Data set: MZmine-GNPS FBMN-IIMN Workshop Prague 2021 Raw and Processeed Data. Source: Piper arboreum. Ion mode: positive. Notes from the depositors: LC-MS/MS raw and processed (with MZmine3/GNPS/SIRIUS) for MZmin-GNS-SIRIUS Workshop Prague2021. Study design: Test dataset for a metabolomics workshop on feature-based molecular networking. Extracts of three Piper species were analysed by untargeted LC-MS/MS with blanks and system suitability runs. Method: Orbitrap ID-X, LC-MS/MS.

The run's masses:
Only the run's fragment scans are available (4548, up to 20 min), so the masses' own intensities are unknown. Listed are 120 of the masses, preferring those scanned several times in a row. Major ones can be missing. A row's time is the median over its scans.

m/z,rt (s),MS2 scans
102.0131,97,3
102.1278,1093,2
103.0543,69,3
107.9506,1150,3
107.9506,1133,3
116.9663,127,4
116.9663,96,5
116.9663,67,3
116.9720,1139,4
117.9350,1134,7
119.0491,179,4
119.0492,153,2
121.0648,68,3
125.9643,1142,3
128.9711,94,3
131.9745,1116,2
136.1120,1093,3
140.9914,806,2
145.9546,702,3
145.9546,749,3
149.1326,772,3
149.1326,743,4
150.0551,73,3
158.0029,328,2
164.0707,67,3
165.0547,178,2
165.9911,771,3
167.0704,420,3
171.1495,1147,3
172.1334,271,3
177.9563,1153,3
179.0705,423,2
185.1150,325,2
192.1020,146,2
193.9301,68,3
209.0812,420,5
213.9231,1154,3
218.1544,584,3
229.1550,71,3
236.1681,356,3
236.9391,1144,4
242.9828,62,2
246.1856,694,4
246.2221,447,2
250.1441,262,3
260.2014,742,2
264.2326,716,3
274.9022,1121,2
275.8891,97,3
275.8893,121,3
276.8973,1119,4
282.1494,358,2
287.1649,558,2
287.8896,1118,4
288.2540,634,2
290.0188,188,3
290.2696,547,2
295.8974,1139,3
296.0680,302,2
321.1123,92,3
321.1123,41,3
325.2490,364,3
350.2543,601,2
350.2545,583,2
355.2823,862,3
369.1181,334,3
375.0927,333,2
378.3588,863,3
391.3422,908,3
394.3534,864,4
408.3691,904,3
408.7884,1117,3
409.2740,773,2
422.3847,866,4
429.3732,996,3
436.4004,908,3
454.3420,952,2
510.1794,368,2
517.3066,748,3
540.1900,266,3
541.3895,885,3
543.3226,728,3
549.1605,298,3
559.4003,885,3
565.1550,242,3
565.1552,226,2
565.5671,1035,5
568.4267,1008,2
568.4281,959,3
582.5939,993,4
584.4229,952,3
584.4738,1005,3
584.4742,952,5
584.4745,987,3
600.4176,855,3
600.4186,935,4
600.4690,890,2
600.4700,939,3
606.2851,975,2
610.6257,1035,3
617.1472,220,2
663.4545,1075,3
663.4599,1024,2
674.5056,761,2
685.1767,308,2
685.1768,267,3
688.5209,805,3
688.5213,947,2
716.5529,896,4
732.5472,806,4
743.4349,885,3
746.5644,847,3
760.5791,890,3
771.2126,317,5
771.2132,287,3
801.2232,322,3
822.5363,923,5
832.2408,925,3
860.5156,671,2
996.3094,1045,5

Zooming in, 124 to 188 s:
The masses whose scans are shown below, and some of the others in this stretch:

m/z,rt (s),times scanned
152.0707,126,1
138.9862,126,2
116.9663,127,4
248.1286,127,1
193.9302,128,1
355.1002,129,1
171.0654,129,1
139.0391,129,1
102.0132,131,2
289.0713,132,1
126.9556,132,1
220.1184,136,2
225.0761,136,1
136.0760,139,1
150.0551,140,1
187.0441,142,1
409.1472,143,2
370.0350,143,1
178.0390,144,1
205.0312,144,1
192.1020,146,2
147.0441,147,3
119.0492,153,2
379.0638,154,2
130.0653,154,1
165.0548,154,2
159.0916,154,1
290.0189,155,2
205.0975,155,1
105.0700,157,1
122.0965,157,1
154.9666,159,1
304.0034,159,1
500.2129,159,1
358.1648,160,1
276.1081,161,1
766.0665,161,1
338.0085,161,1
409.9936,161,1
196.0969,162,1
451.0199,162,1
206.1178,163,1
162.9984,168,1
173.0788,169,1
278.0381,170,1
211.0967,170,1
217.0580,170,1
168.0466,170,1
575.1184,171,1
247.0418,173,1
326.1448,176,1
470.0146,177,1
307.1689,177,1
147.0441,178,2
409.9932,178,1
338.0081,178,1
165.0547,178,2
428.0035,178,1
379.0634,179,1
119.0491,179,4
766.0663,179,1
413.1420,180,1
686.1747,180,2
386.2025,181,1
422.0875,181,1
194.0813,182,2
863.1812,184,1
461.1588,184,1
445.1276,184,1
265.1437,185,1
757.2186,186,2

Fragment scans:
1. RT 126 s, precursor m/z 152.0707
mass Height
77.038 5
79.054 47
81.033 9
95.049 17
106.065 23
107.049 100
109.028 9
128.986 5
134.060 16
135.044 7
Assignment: The ion is C8H10NO2+. Confidence 1.00.
Candidates for C8H11NO3 [M+H-H2O]+, with the chance of each:
  38% Norepinephrine, NCC(O)c1ccc(O)c(O)c1
  3% 2-(2-amino-1-hydroxyethyl)benzene-1,4-diol, NCC(O)c1cc(O)ccc1O
  59% something else
Peak formulas, by exact mass:
  135.044 C8H7O2+ loss of NH3
  134.060 C8H8NO+ loss of H2O
  109.028 C6H5O2+ loss of C2H5N
  107.049 C7H7O+ loss of CH3NO
  106.065 C7H8N+ loss of CH2O2
  95.049 C6H7O+ loss of C2H3NO
  81.033 C5H5O+ loss of C3H5NO
  79.054 C6H7+ loss of C2H3NO2
  77.038 C6H5+ loss of C2H5NO2

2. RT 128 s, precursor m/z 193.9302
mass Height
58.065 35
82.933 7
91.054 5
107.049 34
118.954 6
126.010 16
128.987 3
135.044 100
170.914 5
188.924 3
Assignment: No annotation.

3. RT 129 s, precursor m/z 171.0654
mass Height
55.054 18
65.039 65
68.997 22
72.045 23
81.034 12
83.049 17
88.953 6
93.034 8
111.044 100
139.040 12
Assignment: Ion C8H11O4+, likely [M+H]+ of C8H10O4; structure open. Confidence 0.99.
Peak formulas, by exact mass:
  111.044 C6H7O2+ loss of C2H4O2
  93.034 C6H5O+ loss of C2H6O3
  83.049 C5H7O+ loss of C3H4O3
  81.034 C5H5O+ loss of C3H6O3
  68.997 C3HO2+ loss of C5H10O2
  65.039 C5H5+ loss of C3H6O4
  55.054 C4H7+ loss of C4H4O4

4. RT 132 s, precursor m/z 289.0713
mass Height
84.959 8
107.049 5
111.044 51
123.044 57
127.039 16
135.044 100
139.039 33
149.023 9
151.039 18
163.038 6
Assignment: Ion C15H13O6+, likely [M+H]+ of C15H12O6; structure open. Confidence 0.95.
Candidates for C15H12O6 [M+H]+, with the chance of each:
  12% 2-(3,4-dihydroxyphenyl)-2H-chromene-3,5,7-triol, OC1=Cc2c(O)cc(O)cc2OC1c1ccc(O)c(O)c1
  6% Oc1ccc2c(c1)OC1c3c(O)cc(O)cc3OC2C1O
  5% 2-(2,6-dihydroxyphenyl)-5,7-dihydroxy-4H-chromen-3-one, O=C1Cc2c(O)cc(O)cc2OC1c1c(O)cccc1O
  77% something else
Peak formulas, by exact mass:
  163.038 C9H7O3+ loss of C6H6O3
  151.039 C8H7O3+ loss of C7H6O3
  149.023 C8H5O3+ loss of C7H8O3
  139.039 C7H7O3+ loss of C8H6O3
  135.044 C8H7O2+ loss of C7H6O4
  127.039 C6H7O3+ loss of C9H6O3
  123.044 C7H7O2+ loss of C8H6O4
  111.044 C6H7O2+ loss of C9H6O4
  107.049 C7H7O+ loss of C8H6O5

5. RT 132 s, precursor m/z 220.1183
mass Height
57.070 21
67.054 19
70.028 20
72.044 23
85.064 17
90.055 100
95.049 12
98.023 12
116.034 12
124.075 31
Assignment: Level 2: pantothenic acid | C9H17NO5 | [M+H]+ | CC(C)(CO)C(O)C(=O)NCCC(=O)O.
Peak formulas, by exact mass:
  124.075 C7H10NO+
  116.034 C4H6NO3+ (piece *C(=O)NCCC(=O)O)
  98.023 C4H4NO2+
  95.049 C6H7O+
  90.055 C3H8NO2+ loss of C6H10O3
  85.064 C5H9O+ loss of C4H9NO4
  72.044 C3H6NO+ loss of C6H12O4
  70.028 C3H4NO+ loss of C6H14O4
  67.054 C5H7+ loss of C4H11NO5
  57.070 C4H9+ loss of C5H9NO5

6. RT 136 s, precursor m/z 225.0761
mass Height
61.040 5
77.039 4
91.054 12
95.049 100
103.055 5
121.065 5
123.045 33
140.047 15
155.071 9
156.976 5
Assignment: Ion C11H13O5+, likely [M+H]+ of C11H12O5; structure open. Confidence 0.97.
Candidates for C11H12O5 [M+H]+, with the chance of each:
  30% COc1cc(C=O)cc(OC)c1OC(C)=O
  70% something else
Peak formulas, by exact mass:
  123.045 C7H7O2+ loss of C4H6O3
  103.055 C8H7+ loss of C3H6O5
  95.049 C6H7O+ loss of C5H6O4
  91.054 C7H7+ loss of C4H6O5
  77.039 C6H5+ loss of C5H8O5

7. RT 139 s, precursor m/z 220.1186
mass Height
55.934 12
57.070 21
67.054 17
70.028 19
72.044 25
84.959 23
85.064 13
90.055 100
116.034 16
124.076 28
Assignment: [M+H]+ of C9H17NO5. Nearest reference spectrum pantothenic acid, CC(C)(CO)C(O)C(=O)NCCC(=O)O; the fit is partial, so an isomer is as likely.
Peak formulas, by exact mass:
  124.076 C7H10NO+
  116.034 C4H6NO3+ loss of C5H12O2
  90.055 C3H8NO2+ loss of C6H10O3
  85.064 C5H9O+ loss of C4H9NO4
  72.044 C3H6NO+ loss of C6H12O4
  70.028 C3H4NO+ loss of C6H14O4
  67.054 C5H7+ loss of C4H11NO5
  57.070 C4H9+ loss of C5H9NO5

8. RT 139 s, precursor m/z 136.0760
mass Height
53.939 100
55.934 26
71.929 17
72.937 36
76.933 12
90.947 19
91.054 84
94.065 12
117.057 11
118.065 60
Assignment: The ion is C8H10NO+. Much of the strong signal is not assigned to this ion.

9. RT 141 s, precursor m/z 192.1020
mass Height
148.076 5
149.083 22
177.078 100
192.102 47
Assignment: The ion is C11H14NO2+. Confidence 0.99.
Peak formulas, by exact mass:
  192.102 C11H14NO2+ precursor
  177.078 C10H11NO2+•
  149.083 C9H11NO+•
  148.076 C9H10NO+ loss of C2H4O

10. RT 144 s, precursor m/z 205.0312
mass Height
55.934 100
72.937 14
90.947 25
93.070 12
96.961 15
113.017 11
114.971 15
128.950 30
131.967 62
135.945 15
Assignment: Reads as iron adduct ion (FeC10H13O+). Confidence 0.83.

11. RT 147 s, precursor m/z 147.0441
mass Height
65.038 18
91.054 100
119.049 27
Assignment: The ion is C9H7O2+. Confidence 1.00.
Peak formulas, by exact mass:
  119.049 C8H7O+ loss of CO
  91.054 C7H7+ loss of C2O2
  65.038 C5H5+ loss of C4H2O2

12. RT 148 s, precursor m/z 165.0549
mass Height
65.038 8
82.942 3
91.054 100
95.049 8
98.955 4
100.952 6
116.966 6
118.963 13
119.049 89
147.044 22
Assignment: The ion is C9H9O3+. Confidence 1.00.
Peak formulas, by exact mass:
  147.044 C9H7O2+ loss of H2O
  119.049 C8H7O+ loss of CH2O2
  95.049 C6H7O+ loss of C3H2O2
  91.054 C7H7+ loss of C2H2O3
  65.038 C5H5+ loss of C4H4O3

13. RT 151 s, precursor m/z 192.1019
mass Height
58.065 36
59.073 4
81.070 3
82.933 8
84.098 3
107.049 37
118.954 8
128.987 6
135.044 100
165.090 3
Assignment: The ion is C11H14NO2+. Confidence 0.99.
Peak formulas, by exact mass:
  135.044 C8H7O2+ loss of C3H7N
  107.049 C7H7O+ loss of C4H7NO
  58.065 C3H8N+ loss of C8H6O2

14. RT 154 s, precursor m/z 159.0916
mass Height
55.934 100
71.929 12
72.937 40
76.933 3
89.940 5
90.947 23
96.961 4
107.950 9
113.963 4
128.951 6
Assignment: Best ion formula, uncertain: C10H11N2+. Another ion of the same compound would help confirm this. Much of the strong signal is not assigned to this ion.

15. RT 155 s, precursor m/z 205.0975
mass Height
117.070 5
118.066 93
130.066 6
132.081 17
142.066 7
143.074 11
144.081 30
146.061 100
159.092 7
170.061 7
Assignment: The ion is C11H13N2O2+. This scan alone may not settle the call.

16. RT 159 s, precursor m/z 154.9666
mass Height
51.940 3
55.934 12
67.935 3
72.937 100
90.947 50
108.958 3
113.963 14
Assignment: Reads as inorganic or metal-containing ion. Confidence 0.80.

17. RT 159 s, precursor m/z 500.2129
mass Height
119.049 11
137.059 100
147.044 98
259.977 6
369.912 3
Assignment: Best ion formula, uncertain: C23H34NO11+. Confidence 0.63.
Peak formulas, by exact mass:
  147.044 C9H7O2+
  137.059 C8H9O2+
  119.049 C8H7O+

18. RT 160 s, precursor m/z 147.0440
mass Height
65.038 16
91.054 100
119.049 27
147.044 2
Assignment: The ion is C9H7O2+. Confidence 1.00.
Peak formulas, by exact mass:
  147.044 C9H7O2+ precursor
  119.049 C8H7O+ loss of CO
  91.054 C7H7+ loss of C2O2
  65.038 C5H5+ loss of C4H2O2

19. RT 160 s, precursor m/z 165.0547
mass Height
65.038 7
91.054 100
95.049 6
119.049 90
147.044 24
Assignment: The ion is C9H9O3+. Confidence 1.00. Likely class: Cinnamic acids and derivatives.
Peak formulas, by exact mass:
  147.044 C9H7O2+ loss of H2O
  119.049 C8H7O+ loss of CH2O2
  95.049 C6H7O+ loss of C3H2O2
  91.054 C7H7+ loss of C2H2O3
  65.038 C5H5+ loss of C4H4O3

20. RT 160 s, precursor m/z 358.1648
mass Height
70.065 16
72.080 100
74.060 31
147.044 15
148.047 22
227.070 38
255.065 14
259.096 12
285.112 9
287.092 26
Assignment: Best ion formula, uncertain: C20H24NO5+. Confidence 0.76.
Peak formulas, by exact mass:
  285.112 C17H17O4+ loss of C3H7NO
  259.096 C15H15O4+ loss of C5H9NO
  255.065 C15H11O4+ loss of C5H13NO
  227.070 C14H11O3+ loss of C6H13NO2
  147.044 C9H7O2+
  74.060 C3H8NO+
  72.080 C4H10N+
  70.065 C4H8N+

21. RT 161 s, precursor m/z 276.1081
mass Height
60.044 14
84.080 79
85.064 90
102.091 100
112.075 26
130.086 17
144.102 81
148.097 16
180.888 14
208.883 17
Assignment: The ion is C11H18NO7+. Confidence 0.97.
Peak formulas, by exact mass:
  148.097 C6H14NO3+ loss of C5H4O4
  144.102 C7H14NO2+ loss of C4H4O5
  130.086 C6H12NO2+ loss of C5H6O5
  112.075 C6H10NO+ loss of C5H8O6
  102.091 C5H12NO+ loss of C6H6O6
  85.064 C5H9O+ loss of C6H9NO6
  84.080 C5H10N+ loss of C6H8O7
  60.044 C2H6NO+

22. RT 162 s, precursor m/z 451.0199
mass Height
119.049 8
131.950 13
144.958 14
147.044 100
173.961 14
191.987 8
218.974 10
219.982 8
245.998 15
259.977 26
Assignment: Reads as inorganic or metal-containing ion. Confidence 0.80.

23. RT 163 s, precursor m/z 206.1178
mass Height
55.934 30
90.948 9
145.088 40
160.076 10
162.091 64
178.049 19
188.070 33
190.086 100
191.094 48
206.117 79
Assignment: Dehydrosalsolidine, C12H15NO2, [M+H]+, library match (level 2). SMILES COc1cc2c(cc1OC)C(C)=NCC2.
Peak formulas, by exact mass:
  206.117 C12H16NO2+ precursor
  191.094 C11H13NO2+•
  190.086 C11H12NO2+ loss of CH4
  162.091 C10H12NO+ loss of C2H4O
  160.076 C10H10NO+ loss of C2H6O
  145.088 C10H11N+•

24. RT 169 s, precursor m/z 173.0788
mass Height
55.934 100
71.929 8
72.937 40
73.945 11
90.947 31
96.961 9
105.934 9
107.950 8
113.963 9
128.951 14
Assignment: Reads as inorganic or metal-containing ion. Confidence 0.80.

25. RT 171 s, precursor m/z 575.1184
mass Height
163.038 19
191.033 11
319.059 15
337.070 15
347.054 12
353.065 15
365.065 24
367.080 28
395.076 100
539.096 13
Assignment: Ion C30H23O12+, likely [M+H]+ of C30H22O12; structure open. Confidence 0.94.
Peak formulas, by exact mass:
  539.096 C30H19O10+ loss of 2 H2O
  395.076 C21H15O8+ loss of C9H8O4
  367.080 C20H15O7+
  365.065 C20H13O7+
  353.065 C19H13O7+
  347.054 C20H11O6+
  337.070 C19H13O6+
  319.059 C19H11O5+
  191.033 C10H7O4+
  163.038 C9H7O3+

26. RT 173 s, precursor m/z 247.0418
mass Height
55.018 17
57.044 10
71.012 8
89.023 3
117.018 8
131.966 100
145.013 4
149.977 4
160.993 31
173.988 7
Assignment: Formula C8H11ClN4OS, ion [M+H]+. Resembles Thiamethoxam desnitro (N1(Cc2cnc(Cl)s2)COCN(C)C1=N) but not peak for peak; possibly an isomer.
Peak formulas, by exact mass:
  173.988 C5H5ClN3S+ loss of C3H7NO
  160.993 C5H6ClN2S+ loss of C3H6N2O
  149.977 C4H5ClNOS+ loss of C4H7N3
  131.966 C4H3ClNS+ loss of C4H9N3O
  57.044 C2H5N2+ loss of C6H7ClN2OS

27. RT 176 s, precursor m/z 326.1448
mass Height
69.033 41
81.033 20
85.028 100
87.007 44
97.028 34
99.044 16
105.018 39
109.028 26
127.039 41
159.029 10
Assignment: The ion is C12H24NO9+. Confidence 1.00.
Peak formulas, by exact mass:
  159.029 C6H7O5+
  127.039 C6H7O3+
  109.028 C6H5O2+
  105.018 C3H5O4+
  99.044 C5H7O2+
  97.028 C5H5O2+
  87.007 C3H3O3+
  85.028 C4H5O2+
  81.033 C5H5O+
  69.033 C4H5O+

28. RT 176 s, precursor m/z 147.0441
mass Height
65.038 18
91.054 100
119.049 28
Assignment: The ion is C9H7O2+. Confidence 1.00.
Peak formulas, by exact mass:
  119.049 C8H7O+ loss of CO
  91.054 C7H7+ loss of C2O2
  65.038 C5H5+ loss of C4H2O2

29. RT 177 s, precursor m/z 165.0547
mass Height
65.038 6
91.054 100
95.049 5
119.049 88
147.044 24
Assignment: The ion is C9H9O3+. Confidence 1.00.
Peak formulas, by exact mass:
  147.044 C9H7O2+ loss of H2O
  119.049 C8H7O+ loss of CH2O2
  95.049 C6H7O+ loss of C3H2O2
  91.054 C7H7+ loss of C2H2O3
  65.038 C5H5+ loss of C4H4O3

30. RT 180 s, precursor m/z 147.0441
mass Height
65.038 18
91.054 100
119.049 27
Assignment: The ion is C9H7O2+. Confidence 1.00.
Peak formulas, by exact mass:
  119.049 C8H7O+ loss of CO
  91.054 C7H7+ loss of C2O2
  65.038 C5H5+ loss of C4H2O2

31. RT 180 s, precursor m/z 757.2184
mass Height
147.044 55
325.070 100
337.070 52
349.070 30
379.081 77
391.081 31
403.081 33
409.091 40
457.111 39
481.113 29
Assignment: The ion is C33H41O20+. Confidence 1.00.
Peak formulas, by exact mass:
  457.111 C23H21O10+
  409.091 C22H17O8+
  403.081 C23H15O7+
  391.081 C22H15O7+
  379.081 C21H15O7+
  349.070 C20H13O6+
  337.070 C19H13O6+
  325.070 C18H13O6+
  147.044 C9H7O2+

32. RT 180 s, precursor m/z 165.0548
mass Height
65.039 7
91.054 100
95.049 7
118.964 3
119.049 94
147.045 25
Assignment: The ion is C9H9O3+. Confidence 1.00. Likely class: Cinnamic acids and derivatives.
Peak formulas, by exact mass:
  147.045 C9H7O2+ loss of H2O
  119.049 C8H7O+ loss of CH2O2
  95.049 C6H7O+ loss of C3H2O2
  91.054 C7H7+ loss of C2H2O3
  65.039 C5H5+ loss of C4H4O3

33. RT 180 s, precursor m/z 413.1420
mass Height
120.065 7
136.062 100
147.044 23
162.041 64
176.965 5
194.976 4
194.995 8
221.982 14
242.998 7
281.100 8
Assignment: Tentatively N6-Threonylcarbamoyladenosine, CC(O)C(NC(=O)Nc1ncnc2c1ncn2C1OC(CO)C(O)C1O)C(=O)O (C15H20N6O8, [M+H]+). Confidence 0.52.
Candidates for C15H20N6O8 [M+H]+, with the chance of each:
  52% N6-Threonylcarbamoyladenosine, CC(O)C(NC(=O)Nc1ncnc2c1ncn2C1OC(CO)C(O)C1O)C(=O)O
  48% something else
Peak formulas, by exact mass:
  176.965 C4HO8+
  162.041 C6H4N5O+
  147.044 C9H7O2+
  136.062 C5H6N5+
  120.065 C4H10NO3+

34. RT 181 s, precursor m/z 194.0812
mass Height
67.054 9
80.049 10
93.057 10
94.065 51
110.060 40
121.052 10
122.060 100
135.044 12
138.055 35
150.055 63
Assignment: The ion is C10H12NO3+. Confidence 0.99.
Peak formulas, by exact mass:
  150.055 C8H8NO2+ loss of C2H4O
  138.055 C7H8NO2+ loss of C3H4O
  135.044 C8H7O2+ loss of C2H5NO
  122.060 C7H8NO+ loss of C3H4O2
  121.052 C7H7NO+•
  110.060 C6H8NO+ loss of C4H4O2
  94.065 C6H8N+ loss of C4H4O3
  93.057 C6H7N+•
  80.049 C5H6N+ loss of C5H6O3
  67.054 C5H7+ loss of C5H5NO3

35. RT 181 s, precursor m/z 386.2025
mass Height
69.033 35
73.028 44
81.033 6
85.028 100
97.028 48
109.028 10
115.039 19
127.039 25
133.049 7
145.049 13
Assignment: Ion C15H32NO10+, likely [M+NH4]+ of C15H28O10; structure open. Confidence 0.98.
Peak formulas, by exact mass:
  145.049 C6H9O4+
  133.049 C5H9O4+
  127.039 C6H7O3+
  115.039 C5H7O3+
  109.028 C6H5O2+
  97.028 C5H5O2+
  85.028 C4H5O2+
  81.033 C5H5O+
  73.028 C3H5O2+
  69.033 C4H5O+

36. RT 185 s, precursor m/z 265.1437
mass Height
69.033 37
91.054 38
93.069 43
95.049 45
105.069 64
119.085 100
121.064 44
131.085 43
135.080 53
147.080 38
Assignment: The ion is C15H21O4+. Confidence 1.00.
Peak formulas, by exact mass:
  147.080 C10H11O+ loss of C5H10O3
  135.080 C9H11O+ loss of C6H10O3
  131.085 C10H11+ loss of C5H10O4
  121.064 C8H9O+ loss of C7H12O3
  119.085 C9H11+ loss of C6H10O4
  105.069 C8H9+ loss of C7H12O4
  95.049 C6H7O+ loss of C9H14O3
  93.069 C7H9+ loss of C8H12O4
  91.054 C7H7+ loss of C8H14O4
  69.033 C4H5O+ loss of C11H16O3

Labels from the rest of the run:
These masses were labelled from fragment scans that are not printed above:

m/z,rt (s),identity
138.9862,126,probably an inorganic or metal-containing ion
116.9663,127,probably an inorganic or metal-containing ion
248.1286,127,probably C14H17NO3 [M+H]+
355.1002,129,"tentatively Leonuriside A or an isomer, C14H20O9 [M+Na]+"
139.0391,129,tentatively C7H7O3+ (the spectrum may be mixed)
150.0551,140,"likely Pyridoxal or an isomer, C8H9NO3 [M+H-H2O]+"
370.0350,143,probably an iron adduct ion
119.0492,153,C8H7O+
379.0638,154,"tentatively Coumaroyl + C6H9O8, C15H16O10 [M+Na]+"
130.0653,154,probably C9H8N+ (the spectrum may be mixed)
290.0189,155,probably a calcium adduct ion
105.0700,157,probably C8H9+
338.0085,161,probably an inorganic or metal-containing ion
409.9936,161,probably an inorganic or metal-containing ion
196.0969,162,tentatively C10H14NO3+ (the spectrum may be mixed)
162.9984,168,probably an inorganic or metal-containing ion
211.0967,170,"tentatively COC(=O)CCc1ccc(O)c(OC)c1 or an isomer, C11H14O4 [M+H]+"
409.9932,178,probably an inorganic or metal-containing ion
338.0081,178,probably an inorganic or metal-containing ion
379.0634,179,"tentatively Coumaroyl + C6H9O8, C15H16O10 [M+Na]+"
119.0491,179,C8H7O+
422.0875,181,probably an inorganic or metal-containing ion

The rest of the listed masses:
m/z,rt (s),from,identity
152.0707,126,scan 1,C8H10NO2+
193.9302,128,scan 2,unlabelled
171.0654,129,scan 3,probably C8H10O4 [M+H]+
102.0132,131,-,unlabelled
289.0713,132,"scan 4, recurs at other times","probably C15H12O6 [M+H]+ (perhaps background, or a peak's tail)"
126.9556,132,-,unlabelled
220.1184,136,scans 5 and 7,"putatively pantothenic acid, C9H17NO5 [M+H]+"
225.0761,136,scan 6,probably C11H12O5 [M+H]+
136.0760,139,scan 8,probably C8H10NO+ (the spectrum may be mixed)
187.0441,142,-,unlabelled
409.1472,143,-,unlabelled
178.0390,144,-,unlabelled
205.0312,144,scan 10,probably an iron adduct ion
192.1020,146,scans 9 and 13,C11H14NO2+
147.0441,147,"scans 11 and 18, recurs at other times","C9H7O2+ (perhaps background, or a peak's tail)"
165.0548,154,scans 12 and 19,C9H9O3+
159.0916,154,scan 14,tentatively C10H11N2+ (the spectrum may be mixed)
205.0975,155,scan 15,probably C11H13N2O2+
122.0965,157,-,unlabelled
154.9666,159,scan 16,probably an inorganic or metal-containing ion
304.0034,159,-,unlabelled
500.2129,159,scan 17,tentatively C23H34NO11+
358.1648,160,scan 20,tentatively C20H24NO5+
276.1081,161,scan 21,C11H18NO7+
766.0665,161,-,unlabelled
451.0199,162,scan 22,probably an inorganic or metal-containing ion
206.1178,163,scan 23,"putatively Dehydrosalsolidine, C12H15NO2 [M+H]+"
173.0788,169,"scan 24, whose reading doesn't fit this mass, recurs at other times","unlabelled (perhaps background, or a peak's tail)"
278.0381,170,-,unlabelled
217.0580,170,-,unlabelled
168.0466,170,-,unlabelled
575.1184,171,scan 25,probably C30H22O12 [M+H]+
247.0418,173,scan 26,"tentatively Thiamethoxam desnitro or an isomer, C8H11ClN4OS [M+H]+"
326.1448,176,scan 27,C12H24NO9+
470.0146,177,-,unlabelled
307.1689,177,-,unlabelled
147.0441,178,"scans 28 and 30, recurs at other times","C9H7O2+ (perhaps background, or a peak's tail)"
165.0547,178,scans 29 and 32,C9H9O3+
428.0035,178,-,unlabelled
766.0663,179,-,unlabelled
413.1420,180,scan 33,"tentatively N6-Threonylcarbamoyladenosine, C15H20N6O8 [M+H]+"
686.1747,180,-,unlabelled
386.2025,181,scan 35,probably C15H28O10 [M+NH4]+
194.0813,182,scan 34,C10H12NO3+
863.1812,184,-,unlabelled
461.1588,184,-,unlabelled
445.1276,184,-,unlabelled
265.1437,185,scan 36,C15H21O4+
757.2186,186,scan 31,C33H41O20+